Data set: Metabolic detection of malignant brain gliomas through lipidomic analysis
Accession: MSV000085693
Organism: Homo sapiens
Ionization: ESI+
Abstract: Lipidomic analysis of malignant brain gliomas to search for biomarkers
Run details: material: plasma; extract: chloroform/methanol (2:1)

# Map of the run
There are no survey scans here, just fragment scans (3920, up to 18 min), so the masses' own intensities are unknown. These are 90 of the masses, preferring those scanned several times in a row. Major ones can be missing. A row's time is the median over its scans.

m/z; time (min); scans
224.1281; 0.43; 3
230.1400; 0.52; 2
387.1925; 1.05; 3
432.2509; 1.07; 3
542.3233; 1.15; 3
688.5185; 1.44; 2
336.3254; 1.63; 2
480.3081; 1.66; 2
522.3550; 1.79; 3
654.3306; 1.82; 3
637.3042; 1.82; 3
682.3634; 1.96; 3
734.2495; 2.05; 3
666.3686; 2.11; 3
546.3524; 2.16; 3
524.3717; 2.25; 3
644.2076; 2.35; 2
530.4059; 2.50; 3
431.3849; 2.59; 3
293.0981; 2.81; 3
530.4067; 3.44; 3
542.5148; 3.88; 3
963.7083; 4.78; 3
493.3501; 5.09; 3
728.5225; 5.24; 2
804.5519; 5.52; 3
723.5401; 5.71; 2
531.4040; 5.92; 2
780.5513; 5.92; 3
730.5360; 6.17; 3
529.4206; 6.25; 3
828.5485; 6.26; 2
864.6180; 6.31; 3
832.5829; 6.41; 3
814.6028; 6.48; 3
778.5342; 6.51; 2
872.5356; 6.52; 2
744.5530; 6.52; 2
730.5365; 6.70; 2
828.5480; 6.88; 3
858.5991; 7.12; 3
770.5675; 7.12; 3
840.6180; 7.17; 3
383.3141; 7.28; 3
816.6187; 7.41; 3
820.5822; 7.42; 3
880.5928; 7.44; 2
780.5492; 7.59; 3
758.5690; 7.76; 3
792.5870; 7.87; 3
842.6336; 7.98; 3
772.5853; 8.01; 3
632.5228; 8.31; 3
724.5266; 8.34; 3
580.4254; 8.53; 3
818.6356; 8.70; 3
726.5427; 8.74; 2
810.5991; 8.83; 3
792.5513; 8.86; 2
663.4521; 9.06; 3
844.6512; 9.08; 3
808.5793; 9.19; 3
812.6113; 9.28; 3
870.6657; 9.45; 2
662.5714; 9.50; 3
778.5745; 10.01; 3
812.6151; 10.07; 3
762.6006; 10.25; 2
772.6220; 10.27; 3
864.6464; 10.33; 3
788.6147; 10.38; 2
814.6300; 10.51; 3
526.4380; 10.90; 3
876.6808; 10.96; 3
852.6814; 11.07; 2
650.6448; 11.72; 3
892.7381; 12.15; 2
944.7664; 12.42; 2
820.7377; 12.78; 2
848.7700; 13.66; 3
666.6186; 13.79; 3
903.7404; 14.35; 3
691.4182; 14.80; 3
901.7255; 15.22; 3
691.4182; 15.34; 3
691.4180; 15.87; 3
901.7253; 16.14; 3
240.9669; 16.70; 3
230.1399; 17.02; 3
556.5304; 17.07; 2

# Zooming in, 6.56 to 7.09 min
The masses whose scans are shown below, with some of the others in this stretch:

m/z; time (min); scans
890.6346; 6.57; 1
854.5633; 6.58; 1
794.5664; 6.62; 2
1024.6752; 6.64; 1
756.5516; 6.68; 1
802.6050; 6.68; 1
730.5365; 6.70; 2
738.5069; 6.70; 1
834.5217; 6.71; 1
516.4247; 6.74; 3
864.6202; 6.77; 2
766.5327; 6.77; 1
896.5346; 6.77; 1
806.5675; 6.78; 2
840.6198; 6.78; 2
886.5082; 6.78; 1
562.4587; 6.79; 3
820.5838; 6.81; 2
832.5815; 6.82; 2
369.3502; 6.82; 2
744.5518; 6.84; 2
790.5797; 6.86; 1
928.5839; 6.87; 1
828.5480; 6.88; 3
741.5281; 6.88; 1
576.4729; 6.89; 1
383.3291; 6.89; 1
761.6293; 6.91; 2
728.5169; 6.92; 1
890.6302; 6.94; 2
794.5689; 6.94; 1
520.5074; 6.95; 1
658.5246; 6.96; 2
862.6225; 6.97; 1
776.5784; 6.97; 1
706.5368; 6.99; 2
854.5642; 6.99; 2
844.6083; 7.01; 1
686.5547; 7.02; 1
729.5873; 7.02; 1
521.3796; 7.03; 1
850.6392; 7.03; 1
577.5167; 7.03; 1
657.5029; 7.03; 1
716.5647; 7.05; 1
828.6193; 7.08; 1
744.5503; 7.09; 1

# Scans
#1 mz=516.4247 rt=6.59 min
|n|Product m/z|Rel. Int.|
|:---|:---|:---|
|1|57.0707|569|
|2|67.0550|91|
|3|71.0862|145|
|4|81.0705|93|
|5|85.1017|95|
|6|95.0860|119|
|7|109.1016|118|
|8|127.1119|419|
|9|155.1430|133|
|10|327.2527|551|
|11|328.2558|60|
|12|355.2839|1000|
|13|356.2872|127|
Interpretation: C29H58NO6+; most likely C29H54O6 as [M+NH4]+. No structure assigned. Estimated probability 0.99.
Peak formulas, by exact mass:
  355.2839 C21H39O4+
  327.2527 C19H35O4+
  155.1430 C10H19O+
  127.1119 C8H15O+
  109.1016 C8H13+
  95.0860 C7H11+
  85.1017 C6H13+
  81.0705 C6H9+
  71.0862 C5H11+
  67.0550 C5H7+
  57.0707 C4H9+

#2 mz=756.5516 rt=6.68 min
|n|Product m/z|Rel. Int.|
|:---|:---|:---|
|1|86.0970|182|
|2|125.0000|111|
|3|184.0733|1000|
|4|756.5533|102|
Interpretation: phosphatidylcholine; PC 34:3; C42H78NO8P; [M+H]+. Only the total of carbons and double bonds is known.
Peak formulas, by exact mass:
  756.5533 C42H79NO8P+ precursor
  184.0733 C5H15NO4P+
  125.0000 C2H6O4P+
  86.0970 C5H12N+

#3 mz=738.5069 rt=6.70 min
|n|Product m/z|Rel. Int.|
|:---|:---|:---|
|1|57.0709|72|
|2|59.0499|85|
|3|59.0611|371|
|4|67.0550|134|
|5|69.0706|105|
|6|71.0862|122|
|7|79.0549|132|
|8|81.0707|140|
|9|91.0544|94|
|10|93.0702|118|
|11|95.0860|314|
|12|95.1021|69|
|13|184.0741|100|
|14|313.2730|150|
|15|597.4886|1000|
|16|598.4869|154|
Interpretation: Ion formula C41H73NO8P+; adduct and structure open.

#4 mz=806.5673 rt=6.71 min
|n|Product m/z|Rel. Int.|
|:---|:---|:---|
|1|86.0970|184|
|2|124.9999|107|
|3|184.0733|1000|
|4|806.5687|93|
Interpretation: phosphatidylcholine; PC 38:6; C46H80NO8P; [M+H]+.
Peak formulas, by exact mass:
  806.5687 C46H81NO8P+ precursor
  184.0733 C5H15NO4P+
  124.9999 C2H6O4P+
  86.0970 C5H12N+

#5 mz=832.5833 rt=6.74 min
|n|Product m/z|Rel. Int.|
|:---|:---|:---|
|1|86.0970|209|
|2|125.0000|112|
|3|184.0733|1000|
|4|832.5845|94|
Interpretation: [M+H]+ of PC 40:7, C48H82NO8P (rule-based lipid annotation).
Peak formulas, by exact mass:
  832.5845 C48H83NO8P+ precursor
  184.0733 C5H15NO4P+
  125.0000 C2H6O4P+
  86.0970 C5H12N+

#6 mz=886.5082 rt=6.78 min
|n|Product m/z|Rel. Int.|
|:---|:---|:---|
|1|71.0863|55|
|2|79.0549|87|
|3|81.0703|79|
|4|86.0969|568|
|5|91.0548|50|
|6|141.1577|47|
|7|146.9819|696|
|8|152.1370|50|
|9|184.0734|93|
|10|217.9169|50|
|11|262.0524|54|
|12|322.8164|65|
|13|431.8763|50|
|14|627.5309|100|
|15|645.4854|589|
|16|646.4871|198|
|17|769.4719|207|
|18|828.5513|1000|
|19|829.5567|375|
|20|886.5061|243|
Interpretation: By mass alone: 86.0969 C5H12N+, 81.0703 C6H9+, 79.0549 C6H7+, 71.0863 C5H11+.

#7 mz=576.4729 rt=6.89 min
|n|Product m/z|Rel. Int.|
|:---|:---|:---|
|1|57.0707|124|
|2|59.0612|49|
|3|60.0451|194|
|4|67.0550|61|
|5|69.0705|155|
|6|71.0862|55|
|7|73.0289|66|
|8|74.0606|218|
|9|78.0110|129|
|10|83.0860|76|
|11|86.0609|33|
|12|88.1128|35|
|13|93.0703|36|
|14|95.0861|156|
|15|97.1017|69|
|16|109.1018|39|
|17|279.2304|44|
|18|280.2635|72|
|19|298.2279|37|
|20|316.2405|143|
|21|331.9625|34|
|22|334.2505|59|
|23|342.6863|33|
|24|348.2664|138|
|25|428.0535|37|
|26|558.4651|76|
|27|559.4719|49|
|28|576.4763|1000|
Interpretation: Neutral losses: H2O to 558.4651. Ranked ion formulas (unconfirmed): C34H62N3O4+, score 0.57. Top candidate: [M+H]+ of C34H61N3O4. If C34H62N3O4+: assigned ions: 558.4651 C34H60N3O3+, 348.2664 C20H34N3O2+, 334.2505 C19H32N3O2+, 316.2405 C19H30N3O+, 298.2279 C19H28N3+, 280.2635 C18H34NO+, 279.2304 C13H31N2O4+, 109.1018 C8H13+, 97.1017 C7H13+, 95.0861 C7H11+, 93.0703 C7H9+, 88.1128 C5H14N+, 86.0609 C4H8NO+, 83.0860 C6H11+, 74.0606 C3H8NO+, 73.0289 C3H5O2+, 71.0862 C5H11+, 69.0705 C5H9+, 67.0550 C5H7+, 60.0451 C2H6NO+, 59.0612 C2H7N2+, 57.0707 C4H9+.

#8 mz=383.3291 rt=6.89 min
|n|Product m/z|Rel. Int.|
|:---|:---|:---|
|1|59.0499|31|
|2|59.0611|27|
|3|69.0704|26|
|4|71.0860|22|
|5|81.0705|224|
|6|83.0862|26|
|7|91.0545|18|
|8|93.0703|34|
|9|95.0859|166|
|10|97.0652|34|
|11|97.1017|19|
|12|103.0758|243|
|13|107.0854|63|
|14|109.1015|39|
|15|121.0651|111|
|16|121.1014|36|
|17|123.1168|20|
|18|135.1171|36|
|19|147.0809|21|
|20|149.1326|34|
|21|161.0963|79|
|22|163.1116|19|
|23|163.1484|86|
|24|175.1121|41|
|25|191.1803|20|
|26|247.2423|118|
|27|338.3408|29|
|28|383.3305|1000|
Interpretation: C27H43O+; most likely C27H42O as [M+H]+. No structure assigned. Estimated probability 0.78.
Candidates for C27H42O [M+H]+, with the chance of each:
  0.12 Cholest-4,6-Dien-3-One, CC(C)CCCC(C)C1CCC2C3C=CC4=CC(=O)CCC4(C)C3CCC12C
  0.10 3,5-cholestadien-7-one, CC(C)CCCC(C)C1CCC2C3C(=O)C=C4C=CCCC4(C)C3CCC12C
  0.03 CC(C=O)CCCC(C)C1CCC2C3CCC4=CCC=CC4(C)C3CCC12C
  0.75 none of these
Peak formulas, by exact mass:
  383.3305 C27H43O+ precursor
  247.2423 C18H31+
  191.1803 C14H23+
  175.1121 C12H15O+
  163.1484 C12H19+
  163.1116 C11H15O+
  161.0963 C11H13O+
  149.1326 C11H17+
  147.0809 C10H11O+
  135.1171 C10H15+
  123.1168 C9H15+
  121.1014 C9H13+
  121.0651 C8H9O+
  109.1015 C8H13+
  107.0854 C8H11+
  97.1017 C7H13+
  97.0652 C6H9O+
  95.0859 C7H11+
  93.0703 C7H9+
  91.0545 C7H7+
  83.0862 C6H11+
  81.0705 C6H9+
  71.0860 C5H11+
  69.0704 C5H9+
  59.0499 C3H7O+

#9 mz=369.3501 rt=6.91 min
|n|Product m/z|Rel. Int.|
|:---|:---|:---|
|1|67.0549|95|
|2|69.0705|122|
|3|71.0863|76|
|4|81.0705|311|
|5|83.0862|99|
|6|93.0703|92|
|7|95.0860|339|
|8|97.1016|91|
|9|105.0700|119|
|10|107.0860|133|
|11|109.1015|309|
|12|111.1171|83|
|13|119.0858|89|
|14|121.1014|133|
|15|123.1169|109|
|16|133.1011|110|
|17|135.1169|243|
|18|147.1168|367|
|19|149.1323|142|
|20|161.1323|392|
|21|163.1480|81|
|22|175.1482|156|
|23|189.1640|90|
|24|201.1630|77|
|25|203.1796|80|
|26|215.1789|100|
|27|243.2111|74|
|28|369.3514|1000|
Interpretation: Ion formula C27H45+; adduct and structure open. Estimated probability 1.00. Likely class: Steroids and steroid derivatives.
Peak formulas, by exact mass:
  369.3514 C27H45+ precursor
  243.2111 C18H27+
  215.1789 C16H23+
  203.1796 C15H23+
  189.1640 C14H21+
  175.1482 C13H19+
  163.1480 C12H19+
  161.1323 C12H17+
  149.1323 C11H17+
  147.1168 C11H15+
  135.1169 C10H15+
  133.1011 C10H13+
  123.1169 C9H15+
  121.1014 C9H13+
  119.0858 C9H11+
  111.1171 C8H15+
  109.1015 C8H13+
  107.0860 C8H11+
  105.0700 C8H9+
  97.1016 C7H13+
  95.0860 C7H11+
  93.0703 C7H9+
  83.0862 C6H11+
  81.0705 C6H9+
  71.0863 C5H11+
  69.0705 C5H9+
  67.0549 C5H7+

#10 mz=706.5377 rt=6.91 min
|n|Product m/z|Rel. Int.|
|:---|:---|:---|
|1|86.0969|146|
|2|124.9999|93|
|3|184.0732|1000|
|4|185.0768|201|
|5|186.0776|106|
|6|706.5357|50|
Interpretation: phosphatidylcholine; PC 30:0; C38H76NO8P; [M+H]+.
Peak formulas, by exact mass:
  706.5357 C38H77NO8P+ precursor
  184.0732 C5H15NO4P+
  124.9999 C2H6O4P+
  86.0969 C5H12N+

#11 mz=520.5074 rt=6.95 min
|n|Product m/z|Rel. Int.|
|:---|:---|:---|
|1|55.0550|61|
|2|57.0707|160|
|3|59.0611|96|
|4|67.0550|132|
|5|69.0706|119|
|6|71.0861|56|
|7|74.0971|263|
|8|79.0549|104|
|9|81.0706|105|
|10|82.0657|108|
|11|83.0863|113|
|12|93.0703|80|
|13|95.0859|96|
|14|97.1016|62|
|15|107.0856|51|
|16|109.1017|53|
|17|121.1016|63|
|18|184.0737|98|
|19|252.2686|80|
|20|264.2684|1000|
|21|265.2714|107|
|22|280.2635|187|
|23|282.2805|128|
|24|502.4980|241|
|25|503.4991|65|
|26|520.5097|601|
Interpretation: Ion formula C34H66NO2+; adduct and structure open. Estimated probability 1.00.
Peak formulas, by exact mass:
  520.5097 C34H66NO2+ precursor
  502.4980 C34H64NO+ (loss of H2O)
  282.2805 C18H36NO+
  280.2635 C18H34NO+
  264.2684 C18H34N+
  252.2686 C17H34N+
  121.1016 C9H13+
  109.1017 C8H13+
  107.0856 C8H11+
  97.1016 C7H13+
  95.0859 C7H11+
  93.0703 C7H9+
  83.0863 C6H11+
  82.0657 C5H8N+
  81.0706 C6H9+
  79.0549 C6H7+
  74.0971 C4H12N+
  71.0861 C5H11+
  69.0706 C5H9+
  67.0550 C5H7+
  57.0707 C4H9+
  55.0550 C4H7+

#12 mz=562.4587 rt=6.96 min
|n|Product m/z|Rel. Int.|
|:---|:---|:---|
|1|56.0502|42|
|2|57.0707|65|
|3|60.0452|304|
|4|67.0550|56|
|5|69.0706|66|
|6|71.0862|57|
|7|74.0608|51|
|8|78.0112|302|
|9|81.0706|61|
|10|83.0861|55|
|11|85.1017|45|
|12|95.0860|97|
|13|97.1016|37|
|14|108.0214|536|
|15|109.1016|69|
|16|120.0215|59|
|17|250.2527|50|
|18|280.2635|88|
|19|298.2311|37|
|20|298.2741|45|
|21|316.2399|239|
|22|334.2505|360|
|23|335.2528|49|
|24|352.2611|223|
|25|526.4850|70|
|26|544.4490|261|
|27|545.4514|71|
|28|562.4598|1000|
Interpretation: Formula only (level 4): C31H64NO5P, [M+H]+.
Peak formulas, by exact mass:
  562.4598 C31H65NO5P+ precursor
  544.4490 C31H63NO4P+ (loss of H2O)
  352.2611 C17H39NO4P+
  334.2505 C17H37NO3P+
  298.2741 C18H36NO2+
  280.2635 C18H34NO+
  250.2527 C17H32N+
  109.1016 C8H13+
  97.1016 C7H13+
  95.0860 C7H11+
  85.1017 C6H13+
  83.0861 C6H11+
  81.0706 C6H9+
  74.0608 C3H8NO+
  71.0862 C5H11+
  69.0706 C5H9+
  67.0550 C5H7+
  60.0452 C2H6NO+
  57.0707 C4H9+
  56.0502 C3H6N+

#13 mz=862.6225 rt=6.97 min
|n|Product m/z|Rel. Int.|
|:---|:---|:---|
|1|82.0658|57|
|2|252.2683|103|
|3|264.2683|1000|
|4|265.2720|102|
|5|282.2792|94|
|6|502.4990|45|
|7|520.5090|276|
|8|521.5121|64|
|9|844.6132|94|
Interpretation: Lipid Hex2Cer 18:1;O2/16:0 (C46H87NO13, [M+H]+), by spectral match. (dihexosylceramide).
Peak formulas, by exact mass:
  844.6132 C46H86NO12+ (loss of H2O)
  520.5090 C34H66NO2+
  502.4990 C34H64NO+
  282.2792 C18H36NO+
  264.2683 C18H34N+
  252.2683 C17H34N+
  82.0658 C5H8N+

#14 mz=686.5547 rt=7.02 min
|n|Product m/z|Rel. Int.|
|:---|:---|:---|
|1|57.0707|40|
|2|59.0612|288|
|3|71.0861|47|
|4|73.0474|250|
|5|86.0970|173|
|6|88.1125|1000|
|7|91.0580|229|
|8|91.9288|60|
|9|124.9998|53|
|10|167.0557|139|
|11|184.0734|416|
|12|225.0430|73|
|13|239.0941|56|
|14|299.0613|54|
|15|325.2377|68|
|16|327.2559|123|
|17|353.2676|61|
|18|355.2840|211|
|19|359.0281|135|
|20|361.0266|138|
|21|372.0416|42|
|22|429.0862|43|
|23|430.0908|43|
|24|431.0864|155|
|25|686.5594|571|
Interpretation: By mass alone: 88.1125 C5H14N+, 86.0970 C5H12N+, 59.0612 C2H7N2+.

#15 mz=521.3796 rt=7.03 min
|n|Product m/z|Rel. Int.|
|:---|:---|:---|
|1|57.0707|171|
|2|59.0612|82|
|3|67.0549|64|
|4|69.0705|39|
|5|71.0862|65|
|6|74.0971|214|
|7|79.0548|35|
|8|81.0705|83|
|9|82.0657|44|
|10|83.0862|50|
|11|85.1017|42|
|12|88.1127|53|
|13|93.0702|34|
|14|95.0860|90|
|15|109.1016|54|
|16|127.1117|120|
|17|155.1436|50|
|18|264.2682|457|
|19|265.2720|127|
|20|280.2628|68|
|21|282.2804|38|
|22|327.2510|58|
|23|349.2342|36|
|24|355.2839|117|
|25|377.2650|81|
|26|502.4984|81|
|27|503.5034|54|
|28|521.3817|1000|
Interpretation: Ion formula C29H54NaO6+; adduct and structure open. This ion alone may not settle the call.

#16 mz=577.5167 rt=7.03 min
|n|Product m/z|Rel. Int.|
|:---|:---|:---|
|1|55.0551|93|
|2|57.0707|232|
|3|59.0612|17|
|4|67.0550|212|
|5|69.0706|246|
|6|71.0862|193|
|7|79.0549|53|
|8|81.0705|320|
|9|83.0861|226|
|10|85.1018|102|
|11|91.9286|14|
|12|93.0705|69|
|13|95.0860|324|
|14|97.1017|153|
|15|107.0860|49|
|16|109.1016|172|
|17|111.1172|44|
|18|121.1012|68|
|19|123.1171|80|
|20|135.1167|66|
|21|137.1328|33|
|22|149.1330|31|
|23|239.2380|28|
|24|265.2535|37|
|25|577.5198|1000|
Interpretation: Ion formula C37H69O4+; adduct and structure open. Estimated probability 1.00. Likely class: Glycerolipids.
Peak formulas, by exact mass:
  577.5198 C37H69O4+ precursor
  265.2535 C18H33O+
  239.2380 C16H31O+
  149.1330 C11H17+
  137.1328 C10H17+
  135.1167 C10H15+
  123.1171 C9H15+
  121.1012 C9H13+
  111.1172 C8H15+
  109.1016 C8H13+
  107.0860 C8H11+
  97.1017 C7H13+
  95.0860 C7H11+
  93.0705 C7H9+
  85.1018 C6H13+
  83.0861 C6H11+
  81.0705 C6H9+
  79.0549 C6H7+
  71.0862 C5H11+
  69.0706 C5H9+
  67.0550 C5H7+
  57.0707 C4H9+
  55.0551 C4H7+

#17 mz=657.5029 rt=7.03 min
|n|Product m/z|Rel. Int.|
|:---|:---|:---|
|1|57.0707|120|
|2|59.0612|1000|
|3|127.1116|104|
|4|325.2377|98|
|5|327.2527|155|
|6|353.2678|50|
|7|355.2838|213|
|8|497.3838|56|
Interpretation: Tentative composition C39H70NaO6+. A better scan would help confirm this. Some main peaks are unassigned, so the spectrum may be mixed.

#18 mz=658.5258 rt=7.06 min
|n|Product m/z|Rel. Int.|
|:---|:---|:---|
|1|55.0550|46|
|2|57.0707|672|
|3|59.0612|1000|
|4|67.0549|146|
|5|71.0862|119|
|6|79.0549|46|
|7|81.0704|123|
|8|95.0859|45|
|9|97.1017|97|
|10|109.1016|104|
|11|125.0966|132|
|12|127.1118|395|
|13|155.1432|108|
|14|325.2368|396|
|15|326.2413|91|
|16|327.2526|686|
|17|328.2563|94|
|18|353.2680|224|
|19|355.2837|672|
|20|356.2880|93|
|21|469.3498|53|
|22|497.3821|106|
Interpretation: By mass alone: 109.1016 C8H13+, 97.1017 C7H13+, 81.0704 C6H9+, 71.0862 C5H11+, 67.0549 C5H7+, 59.0612 C2H7N2+, 57.0707 C4H9+.

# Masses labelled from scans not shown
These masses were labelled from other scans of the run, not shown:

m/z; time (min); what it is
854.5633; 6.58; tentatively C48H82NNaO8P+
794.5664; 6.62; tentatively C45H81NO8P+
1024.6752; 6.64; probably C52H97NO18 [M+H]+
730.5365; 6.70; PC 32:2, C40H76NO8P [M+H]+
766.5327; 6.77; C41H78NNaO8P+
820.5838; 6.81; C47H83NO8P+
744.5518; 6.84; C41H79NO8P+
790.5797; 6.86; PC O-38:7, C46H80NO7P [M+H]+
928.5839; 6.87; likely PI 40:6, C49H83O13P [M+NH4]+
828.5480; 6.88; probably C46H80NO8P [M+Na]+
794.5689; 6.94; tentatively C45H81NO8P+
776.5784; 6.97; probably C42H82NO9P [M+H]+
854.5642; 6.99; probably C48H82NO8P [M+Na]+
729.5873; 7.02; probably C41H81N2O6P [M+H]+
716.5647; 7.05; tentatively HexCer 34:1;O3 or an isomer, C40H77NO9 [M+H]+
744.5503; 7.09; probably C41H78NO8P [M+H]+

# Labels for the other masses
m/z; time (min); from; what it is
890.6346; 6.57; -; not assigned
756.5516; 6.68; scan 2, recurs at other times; PC 34:3, C42H78NO8P [M+H]+ (perhaps background, or a peak's tail)
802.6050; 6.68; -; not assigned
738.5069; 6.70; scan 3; probably C41H73NO8P+
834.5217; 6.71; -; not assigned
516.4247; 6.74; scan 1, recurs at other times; probably C29H54O6 [M+NH4]+ (perhaps background, or a peak's tail)
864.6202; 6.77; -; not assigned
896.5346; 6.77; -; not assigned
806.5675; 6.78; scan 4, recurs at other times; PC 38:6, C46H80NO8P [M+H]+ (perhaps background, or a peak's tail)
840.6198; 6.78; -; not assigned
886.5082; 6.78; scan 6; not assigned
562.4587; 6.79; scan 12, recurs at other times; probably C31H64NO5P [M+H]+ (perhaps background, or a peak's tail)
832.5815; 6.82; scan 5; PC 40:7, C48H82NO8P [M+H]+
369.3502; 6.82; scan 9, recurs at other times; C27H45+ (perhaps background, or a peak's tail)
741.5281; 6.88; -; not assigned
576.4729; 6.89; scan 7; not assigned
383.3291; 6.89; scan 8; probably C27H42O [M+H]+
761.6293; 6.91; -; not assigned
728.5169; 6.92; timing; probably [M+Na]+ of the molecule that gives 706.5368 (PC 30:0)
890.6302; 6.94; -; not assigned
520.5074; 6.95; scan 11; C34H66NO2+
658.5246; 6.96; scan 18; not assigned
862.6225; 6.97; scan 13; putatively Hex2Cer 18:1;O2/16:0, C46H87NO13 [M+H]+
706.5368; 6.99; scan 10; PC 30:0, C38H76NO8P [M+H]+
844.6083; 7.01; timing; probably [M+H-H2O]+ of the molecule that gives 862.6225 (putatively Hex2Cer 18:1;O2/16:0)
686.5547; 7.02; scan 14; not assigned
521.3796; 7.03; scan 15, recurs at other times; probably C29H54NaO6+ (perhaps background, or a peak's tail)
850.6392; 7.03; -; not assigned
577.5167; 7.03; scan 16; C37H69O4+
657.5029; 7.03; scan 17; tentatively C39H70NaO6+ (the spectrum may be mixed)
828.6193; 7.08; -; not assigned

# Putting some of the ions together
- At 6.97 min, 2 masses probably come from one molecule, putatively Hex2Cer 18:1;O2/16:0 (C46H87NO13): 862.6225 [M+H]+ and 844.6083 [M+H-H2O]+.
- At 6.99 min, 2 masses probably come from one molecule, PC 30:0 (C38H76NO8P): 706.5368 [M+H]+ and 728.5169 [M+Na]+.